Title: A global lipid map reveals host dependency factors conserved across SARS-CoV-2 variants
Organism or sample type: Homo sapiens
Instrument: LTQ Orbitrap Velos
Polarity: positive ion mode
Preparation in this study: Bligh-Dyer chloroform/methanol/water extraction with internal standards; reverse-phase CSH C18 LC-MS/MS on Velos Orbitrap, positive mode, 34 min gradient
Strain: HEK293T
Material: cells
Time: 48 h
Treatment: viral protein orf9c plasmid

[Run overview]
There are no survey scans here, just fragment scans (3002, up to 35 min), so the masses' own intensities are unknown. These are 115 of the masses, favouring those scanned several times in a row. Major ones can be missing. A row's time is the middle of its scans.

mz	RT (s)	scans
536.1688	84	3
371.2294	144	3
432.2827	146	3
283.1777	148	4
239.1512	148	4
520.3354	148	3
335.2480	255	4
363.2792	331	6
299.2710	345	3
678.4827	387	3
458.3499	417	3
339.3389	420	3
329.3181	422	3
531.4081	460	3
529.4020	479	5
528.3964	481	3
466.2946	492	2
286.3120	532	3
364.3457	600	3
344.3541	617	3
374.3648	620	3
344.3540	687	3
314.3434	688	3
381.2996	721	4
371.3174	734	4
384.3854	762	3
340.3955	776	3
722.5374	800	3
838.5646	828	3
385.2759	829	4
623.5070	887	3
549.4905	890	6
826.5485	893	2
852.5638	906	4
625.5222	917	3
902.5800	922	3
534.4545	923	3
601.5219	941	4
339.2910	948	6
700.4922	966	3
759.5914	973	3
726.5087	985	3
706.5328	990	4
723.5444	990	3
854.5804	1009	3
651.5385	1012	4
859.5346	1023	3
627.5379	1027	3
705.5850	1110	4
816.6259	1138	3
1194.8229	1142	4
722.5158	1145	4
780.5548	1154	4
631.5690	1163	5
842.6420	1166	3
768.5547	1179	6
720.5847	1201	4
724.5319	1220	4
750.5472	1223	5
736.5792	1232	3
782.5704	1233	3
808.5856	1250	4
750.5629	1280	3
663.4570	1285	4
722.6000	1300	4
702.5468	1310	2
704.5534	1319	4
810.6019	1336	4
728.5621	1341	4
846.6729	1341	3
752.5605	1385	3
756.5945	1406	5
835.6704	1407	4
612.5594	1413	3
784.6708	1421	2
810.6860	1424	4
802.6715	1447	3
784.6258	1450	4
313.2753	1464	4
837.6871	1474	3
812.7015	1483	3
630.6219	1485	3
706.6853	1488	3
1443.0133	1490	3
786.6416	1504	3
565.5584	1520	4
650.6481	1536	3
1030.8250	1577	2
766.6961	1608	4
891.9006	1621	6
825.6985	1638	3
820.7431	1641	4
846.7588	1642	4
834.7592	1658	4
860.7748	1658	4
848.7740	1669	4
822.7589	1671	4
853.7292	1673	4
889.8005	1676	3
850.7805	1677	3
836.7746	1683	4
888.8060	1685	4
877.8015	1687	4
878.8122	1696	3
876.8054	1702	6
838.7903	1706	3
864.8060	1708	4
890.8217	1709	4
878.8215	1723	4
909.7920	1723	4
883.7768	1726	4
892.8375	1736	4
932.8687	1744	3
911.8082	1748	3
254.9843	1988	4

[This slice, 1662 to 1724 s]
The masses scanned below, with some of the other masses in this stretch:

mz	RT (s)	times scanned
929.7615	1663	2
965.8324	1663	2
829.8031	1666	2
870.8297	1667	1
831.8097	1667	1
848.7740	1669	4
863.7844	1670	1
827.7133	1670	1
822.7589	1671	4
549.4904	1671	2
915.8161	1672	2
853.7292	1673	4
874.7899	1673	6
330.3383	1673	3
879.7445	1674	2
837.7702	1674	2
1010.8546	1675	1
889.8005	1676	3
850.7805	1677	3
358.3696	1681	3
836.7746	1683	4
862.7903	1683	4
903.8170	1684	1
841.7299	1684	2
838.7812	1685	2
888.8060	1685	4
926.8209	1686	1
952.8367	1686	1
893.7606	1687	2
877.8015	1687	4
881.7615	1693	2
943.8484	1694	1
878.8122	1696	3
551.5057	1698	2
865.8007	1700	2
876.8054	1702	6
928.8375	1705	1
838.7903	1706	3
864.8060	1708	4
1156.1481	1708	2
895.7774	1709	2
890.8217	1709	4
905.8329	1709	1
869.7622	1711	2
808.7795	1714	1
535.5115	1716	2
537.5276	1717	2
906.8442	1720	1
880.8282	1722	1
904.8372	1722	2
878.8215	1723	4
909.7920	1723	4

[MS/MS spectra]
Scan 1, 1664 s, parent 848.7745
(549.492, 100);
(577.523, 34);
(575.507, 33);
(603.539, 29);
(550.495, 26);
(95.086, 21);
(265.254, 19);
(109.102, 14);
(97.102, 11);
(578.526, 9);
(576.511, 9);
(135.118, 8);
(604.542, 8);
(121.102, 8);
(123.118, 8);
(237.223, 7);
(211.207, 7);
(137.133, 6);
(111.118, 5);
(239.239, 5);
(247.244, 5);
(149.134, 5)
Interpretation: Lipid: TG 50:2 (C53H98O6, [M+NH4]+).
Peaks: 95.086: C7H11+; 97.102: C7H13+; 109.102: C8H13+; 111.118: C8H15+; 121.102: C9H13+; 123.118: C9H15+; 135.118: C10H15+; 137.133: C10H17+; 149.134: C11H17+; 211.207: C14H27O+; 237.223: C16H29O+; 239.239: C16H31O+; 247.244: C18H31+; 265.254: C18H33O+; 549.492: C35H65O4+; 575.507: C37H67O4+; 577.523: C37H69O4+; 603.539: C39H71O4+

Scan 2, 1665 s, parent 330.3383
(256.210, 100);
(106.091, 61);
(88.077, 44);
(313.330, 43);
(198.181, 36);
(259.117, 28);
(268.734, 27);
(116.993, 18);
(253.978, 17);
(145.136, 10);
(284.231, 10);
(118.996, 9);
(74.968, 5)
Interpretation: Composition C20H44NO2+; not identified further. Much of the strong signal is not assigned to this ion.

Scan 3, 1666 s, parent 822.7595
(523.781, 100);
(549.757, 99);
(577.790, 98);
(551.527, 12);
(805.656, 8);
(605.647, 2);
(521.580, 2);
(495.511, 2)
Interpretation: Best ion formula, uncertain: C51H100NO6+. A better scan would help confirm this. Much of the strong signal is not assigned to this ion.

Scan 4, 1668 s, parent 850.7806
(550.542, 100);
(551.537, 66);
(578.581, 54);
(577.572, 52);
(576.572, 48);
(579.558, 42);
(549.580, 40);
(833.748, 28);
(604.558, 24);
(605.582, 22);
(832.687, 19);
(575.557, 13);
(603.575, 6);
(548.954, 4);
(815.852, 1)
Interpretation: Best ion formula, uncertain: C53H102NO6+. What was isolated is the M+2 isotope of that ion.

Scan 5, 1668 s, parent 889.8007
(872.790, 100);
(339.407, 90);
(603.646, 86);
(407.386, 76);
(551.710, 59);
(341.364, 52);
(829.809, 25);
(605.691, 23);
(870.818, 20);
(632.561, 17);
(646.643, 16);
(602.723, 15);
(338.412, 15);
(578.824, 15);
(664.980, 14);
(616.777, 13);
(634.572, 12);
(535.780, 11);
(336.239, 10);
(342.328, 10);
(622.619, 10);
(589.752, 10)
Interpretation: Best ion formula, uncertain: C55H105N2O6+. This ion alone may not settle the call.

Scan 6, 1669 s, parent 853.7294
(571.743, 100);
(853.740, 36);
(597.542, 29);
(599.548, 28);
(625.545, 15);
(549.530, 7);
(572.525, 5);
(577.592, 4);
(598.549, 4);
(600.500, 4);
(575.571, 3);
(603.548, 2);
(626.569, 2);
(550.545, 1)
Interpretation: Comes out with scan 1, and together they fit one molecule, C53H98O6, as [M+NH4]+ there and [M+Na]+ here. That would make the ion C53H98NaO6+.

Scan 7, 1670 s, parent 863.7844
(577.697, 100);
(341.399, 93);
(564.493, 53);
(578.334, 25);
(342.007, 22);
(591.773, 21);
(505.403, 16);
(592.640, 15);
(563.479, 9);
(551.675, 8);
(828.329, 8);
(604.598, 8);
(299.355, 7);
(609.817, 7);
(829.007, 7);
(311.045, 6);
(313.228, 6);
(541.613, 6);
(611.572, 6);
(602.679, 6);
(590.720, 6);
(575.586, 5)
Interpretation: Best ion formula, uncertain: C53H103N2O6+. This ion alone may not settle the call.

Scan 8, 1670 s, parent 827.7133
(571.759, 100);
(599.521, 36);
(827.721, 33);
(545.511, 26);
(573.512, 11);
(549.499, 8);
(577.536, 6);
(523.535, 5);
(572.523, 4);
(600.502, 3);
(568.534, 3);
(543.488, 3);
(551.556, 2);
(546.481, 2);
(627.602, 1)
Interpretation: Best ion formula, uncertain: C51H96NaO6+. A better scan would help confirm this.

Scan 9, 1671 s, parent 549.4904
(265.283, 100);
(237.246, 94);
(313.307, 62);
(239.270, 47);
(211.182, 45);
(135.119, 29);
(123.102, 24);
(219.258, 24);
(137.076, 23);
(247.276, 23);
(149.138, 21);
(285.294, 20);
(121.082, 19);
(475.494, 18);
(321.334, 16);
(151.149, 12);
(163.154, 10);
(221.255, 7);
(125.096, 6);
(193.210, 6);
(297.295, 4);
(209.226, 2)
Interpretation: Best ion formula, uncertain: C35H65O4+. Much of the strong signal is not assigned to this ion.

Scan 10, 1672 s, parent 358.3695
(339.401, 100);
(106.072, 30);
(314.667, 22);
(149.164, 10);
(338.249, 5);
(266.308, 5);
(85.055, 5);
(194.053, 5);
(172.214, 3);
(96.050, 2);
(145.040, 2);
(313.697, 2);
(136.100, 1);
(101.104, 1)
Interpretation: Best ion formula, uncertain: C22H48NO2+. Much of the strong signal is not assigned to this ion.

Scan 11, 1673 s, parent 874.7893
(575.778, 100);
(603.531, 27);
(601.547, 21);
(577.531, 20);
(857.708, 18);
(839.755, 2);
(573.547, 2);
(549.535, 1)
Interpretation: Best ion formula, uncertain: C55H104NO6+. Much of the strong signal is not assigned to this ion.

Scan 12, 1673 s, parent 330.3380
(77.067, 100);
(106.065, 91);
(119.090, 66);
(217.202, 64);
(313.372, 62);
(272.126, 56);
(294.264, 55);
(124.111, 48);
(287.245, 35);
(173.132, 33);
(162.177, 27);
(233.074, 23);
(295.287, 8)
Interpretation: Composition C20H44NO2+; not identified further. A better scan would help confirm this. Much of the strong signal is not assigned to this ion.

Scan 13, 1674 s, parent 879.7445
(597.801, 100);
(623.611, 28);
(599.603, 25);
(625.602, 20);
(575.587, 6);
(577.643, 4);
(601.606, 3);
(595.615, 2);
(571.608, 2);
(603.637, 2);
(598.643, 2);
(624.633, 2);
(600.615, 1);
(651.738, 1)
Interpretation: Composition C55H100NaO6+; not identified further. A better scan would help confirm this. Much of the strong signal is not assigned to this ion.

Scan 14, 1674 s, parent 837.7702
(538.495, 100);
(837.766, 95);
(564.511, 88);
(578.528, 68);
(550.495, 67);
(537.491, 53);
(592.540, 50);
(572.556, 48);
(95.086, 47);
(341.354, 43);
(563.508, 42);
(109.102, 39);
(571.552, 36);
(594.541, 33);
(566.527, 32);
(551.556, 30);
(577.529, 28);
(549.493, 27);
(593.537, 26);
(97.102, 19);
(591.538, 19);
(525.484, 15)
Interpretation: Best ion formula, uncertain: C51H101N2O6+. This ion alone may not settle the call.

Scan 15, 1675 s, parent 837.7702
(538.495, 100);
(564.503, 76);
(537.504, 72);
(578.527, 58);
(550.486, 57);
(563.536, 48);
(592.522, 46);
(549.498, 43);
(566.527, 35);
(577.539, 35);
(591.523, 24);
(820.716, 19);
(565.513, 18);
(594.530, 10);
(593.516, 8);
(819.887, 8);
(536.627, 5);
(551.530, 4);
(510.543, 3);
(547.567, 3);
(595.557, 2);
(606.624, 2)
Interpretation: Best ion formula, uncertain: C51H101N2O6+. This ion alone may not settle the call.

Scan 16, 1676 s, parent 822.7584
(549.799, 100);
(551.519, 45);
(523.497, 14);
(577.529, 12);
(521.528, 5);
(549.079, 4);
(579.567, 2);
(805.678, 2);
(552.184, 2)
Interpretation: Best ion formula, uncertain: C51H100NO6+. Much of the strong signal is not assigned to this ion.

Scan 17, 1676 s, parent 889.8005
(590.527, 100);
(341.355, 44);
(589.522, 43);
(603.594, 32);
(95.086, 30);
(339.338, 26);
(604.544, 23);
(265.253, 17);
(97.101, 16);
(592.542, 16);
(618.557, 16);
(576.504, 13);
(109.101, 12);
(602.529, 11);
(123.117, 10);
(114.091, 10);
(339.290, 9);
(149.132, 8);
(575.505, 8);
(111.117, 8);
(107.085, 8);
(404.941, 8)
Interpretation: Best ion formula, uncertain: C55H105N2O6+. This ion alone may not settle the call. (p = 0.75).
Peaks: 95.086: C7H11+; 97.101: C7H13+; 107.085: C8H11+; 109.101: C8H13+; 111.117: C8H15+; 114.091: C6H12NO+; 123.117: C9H15+; 149.132: C11H17+; 339.338: C21H43N2O+; 341.355: C21H45N2O+; 575.505: C37H67O4+; 589.522: C38H69O4+; 602.529: C39H70O4+•; 604.544: C39H72O4+•

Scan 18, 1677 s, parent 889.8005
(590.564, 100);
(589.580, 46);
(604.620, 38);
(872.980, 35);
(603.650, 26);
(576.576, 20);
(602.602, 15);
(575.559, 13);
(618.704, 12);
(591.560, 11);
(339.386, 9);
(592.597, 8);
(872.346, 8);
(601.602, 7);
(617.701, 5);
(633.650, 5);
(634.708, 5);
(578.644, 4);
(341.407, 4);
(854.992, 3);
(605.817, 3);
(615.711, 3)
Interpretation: Best ion formula, uncertain: C55H105N2O6+. This ion alone may not settle the call.

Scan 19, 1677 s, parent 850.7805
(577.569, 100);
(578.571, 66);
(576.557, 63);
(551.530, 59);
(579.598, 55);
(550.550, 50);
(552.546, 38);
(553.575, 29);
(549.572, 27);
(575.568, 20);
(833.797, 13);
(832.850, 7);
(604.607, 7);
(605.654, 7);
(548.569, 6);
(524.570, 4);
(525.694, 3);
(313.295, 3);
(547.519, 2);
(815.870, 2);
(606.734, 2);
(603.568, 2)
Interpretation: Best ion formula, uncertain: C53H102NO6+. What was isolated is the M+2 isotope of that ion.

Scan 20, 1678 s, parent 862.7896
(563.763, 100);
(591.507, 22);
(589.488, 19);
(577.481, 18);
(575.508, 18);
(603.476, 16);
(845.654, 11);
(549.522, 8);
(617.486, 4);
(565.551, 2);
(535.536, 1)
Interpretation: Composition C54H104NO6+; not identified further. A better scan would help confirm this.

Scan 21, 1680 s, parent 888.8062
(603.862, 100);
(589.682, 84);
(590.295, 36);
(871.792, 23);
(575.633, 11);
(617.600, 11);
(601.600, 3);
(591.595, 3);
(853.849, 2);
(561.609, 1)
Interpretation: Best ion formula, uncertain: C56H106NO6+. Much of the strong signal is not assigned to this ion.

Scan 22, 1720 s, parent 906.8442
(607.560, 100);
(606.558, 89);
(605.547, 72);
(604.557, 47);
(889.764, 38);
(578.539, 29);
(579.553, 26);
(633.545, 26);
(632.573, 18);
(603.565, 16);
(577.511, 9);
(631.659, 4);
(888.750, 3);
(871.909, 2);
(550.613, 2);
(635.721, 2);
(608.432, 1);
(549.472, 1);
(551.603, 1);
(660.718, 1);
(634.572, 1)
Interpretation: Composition C57H110NO6+; not identified further. What was isolated is the M+2 isotope of that ion.

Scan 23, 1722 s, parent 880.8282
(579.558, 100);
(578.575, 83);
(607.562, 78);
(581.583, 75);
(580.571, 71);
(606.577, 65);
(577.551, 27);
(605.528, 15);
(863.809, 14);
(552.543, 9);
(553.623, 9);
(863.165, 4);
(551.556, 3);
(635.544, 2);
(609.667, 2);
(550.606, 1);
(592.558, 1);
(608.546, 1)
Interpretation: Best ion formula, uncertain: C55H108NO6+. What was isolated is the M+2 isotope of that ion.

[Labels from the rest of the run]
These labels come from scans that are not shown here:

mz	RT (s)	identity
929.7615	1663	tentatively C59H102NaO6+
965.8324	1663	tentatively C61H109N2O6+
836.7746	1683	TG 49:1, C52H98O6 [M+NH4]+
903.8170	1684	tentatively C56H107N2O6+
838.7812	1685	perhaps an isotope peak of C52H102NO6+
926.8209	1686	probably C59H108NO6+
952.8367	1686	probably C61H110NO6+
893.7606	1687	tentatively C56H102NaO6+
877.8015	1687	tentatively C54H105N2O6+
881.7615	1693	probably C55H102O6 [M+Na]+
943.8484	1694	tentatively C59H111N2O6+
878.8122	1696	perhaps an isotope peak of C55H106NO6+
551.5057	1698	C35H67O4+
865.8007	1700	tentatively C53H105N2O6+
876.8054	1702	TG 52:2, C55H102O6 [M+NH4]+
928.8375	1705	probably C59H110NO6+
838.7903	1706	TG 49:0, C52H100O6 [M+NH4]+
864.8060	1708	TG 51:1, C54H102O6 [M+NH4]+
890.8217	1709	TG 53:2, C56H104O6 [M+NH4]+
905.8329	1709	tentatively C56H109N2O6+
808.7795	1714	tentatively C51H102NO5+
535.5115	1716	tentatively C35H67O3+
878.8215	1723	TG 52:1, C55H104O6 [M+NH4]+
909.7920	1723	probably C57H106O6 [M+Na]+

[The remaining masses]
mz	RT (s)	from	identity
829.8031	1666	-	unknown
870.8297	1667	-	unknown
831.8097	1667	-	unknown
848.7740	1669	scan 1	TG 50:2, C53H98O6 [M+NH4]+
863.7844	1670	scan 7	tentatively C53H103N2O6+
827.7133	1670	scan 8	tentatively C51H96NaO6+
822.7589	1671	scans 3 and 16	tentatively C51H100NO6+ (the spectrum may be mixed)
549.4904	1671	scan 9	tentatively C35H65O4+ (the spectrum may be mixed)
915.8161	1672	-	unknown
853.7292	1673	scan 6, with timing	probably [M+Na]+ of the molecule that gives 848.7740 (TG 50:2)
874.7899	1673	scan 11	tentatively C55H104NO6+ (the spectrum may be mixed)
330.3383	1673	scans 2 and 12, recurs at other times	probably C20H44NO2+ (the spectrum may be mixed) (perhaps background, or a peak's tail)
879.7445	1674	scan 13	probably C55H100NaO6+ (the spectrum may be mixed)
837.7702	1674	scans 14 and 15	tentatively C51H101N2O6+
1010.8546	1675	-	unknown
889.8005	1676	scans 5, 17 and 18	tentatively C55H105N2O6+
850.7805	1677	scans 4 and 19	perhaps an isotope peak of C53H102NO6+
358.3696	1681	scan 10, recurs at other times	tentatively C22H48NO2+ (the spectrum may be mixed) (perhaps background, or a peak's tail)
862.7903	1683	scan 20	probably C54H104NO6+
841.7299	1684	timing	probably [M+Na]+ of the molecule that gives 836.7746 (TG 49:1)
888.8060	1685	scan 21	tentatively C56H106NO6+ (the spectrum may be mixed)
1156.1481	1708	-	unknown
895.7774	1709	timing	probably [M+Na]+ of the molecule that gives 890.8217 (TG 53:2)
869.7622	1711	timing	probably [M+Na]+ of the molecule that gives 864.8060 (TG 51:1)
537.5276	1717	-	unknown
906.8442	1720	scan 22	perhaps an isotope peak of C57H110NO6+
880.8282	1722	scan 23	perhaps an isotope peak of C55H108NO6+
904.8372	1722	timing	probably [M+NH4]+ of the molecule that gives 909.7920 (C57H106O6)

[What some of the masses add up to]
- At 1669 s, 2 masses probably come from one molecule, TG 50:2 (C53H98O6): 848.7740 [M+NH4]+ and 853.7292 [M+Na]+.
- At 1683 s, 2 masses probably come from one molecule, TG 49:1 (C52H98O6): 836.7746 [M+NH4]+ and 841.7299 [M+Na]+.
- At 1708 s, 2 masses probably come from one molecule, TG 51:1 (C54H102O6): 864.8060 [M+NH4]+ and 869.7622 [M+Na]+.
- At 1709 s, 2 masses probably come from one molecule, TG 53:2 (C56H104O6): 890.8217 [M+NH4]+ and 895.7774 [M+Na]+.
- At 1723 s, 2 masses probably come from one molecule, C57H106O6: 909.7920 [M+Na]+ and 904.8372 [M+NH4]+.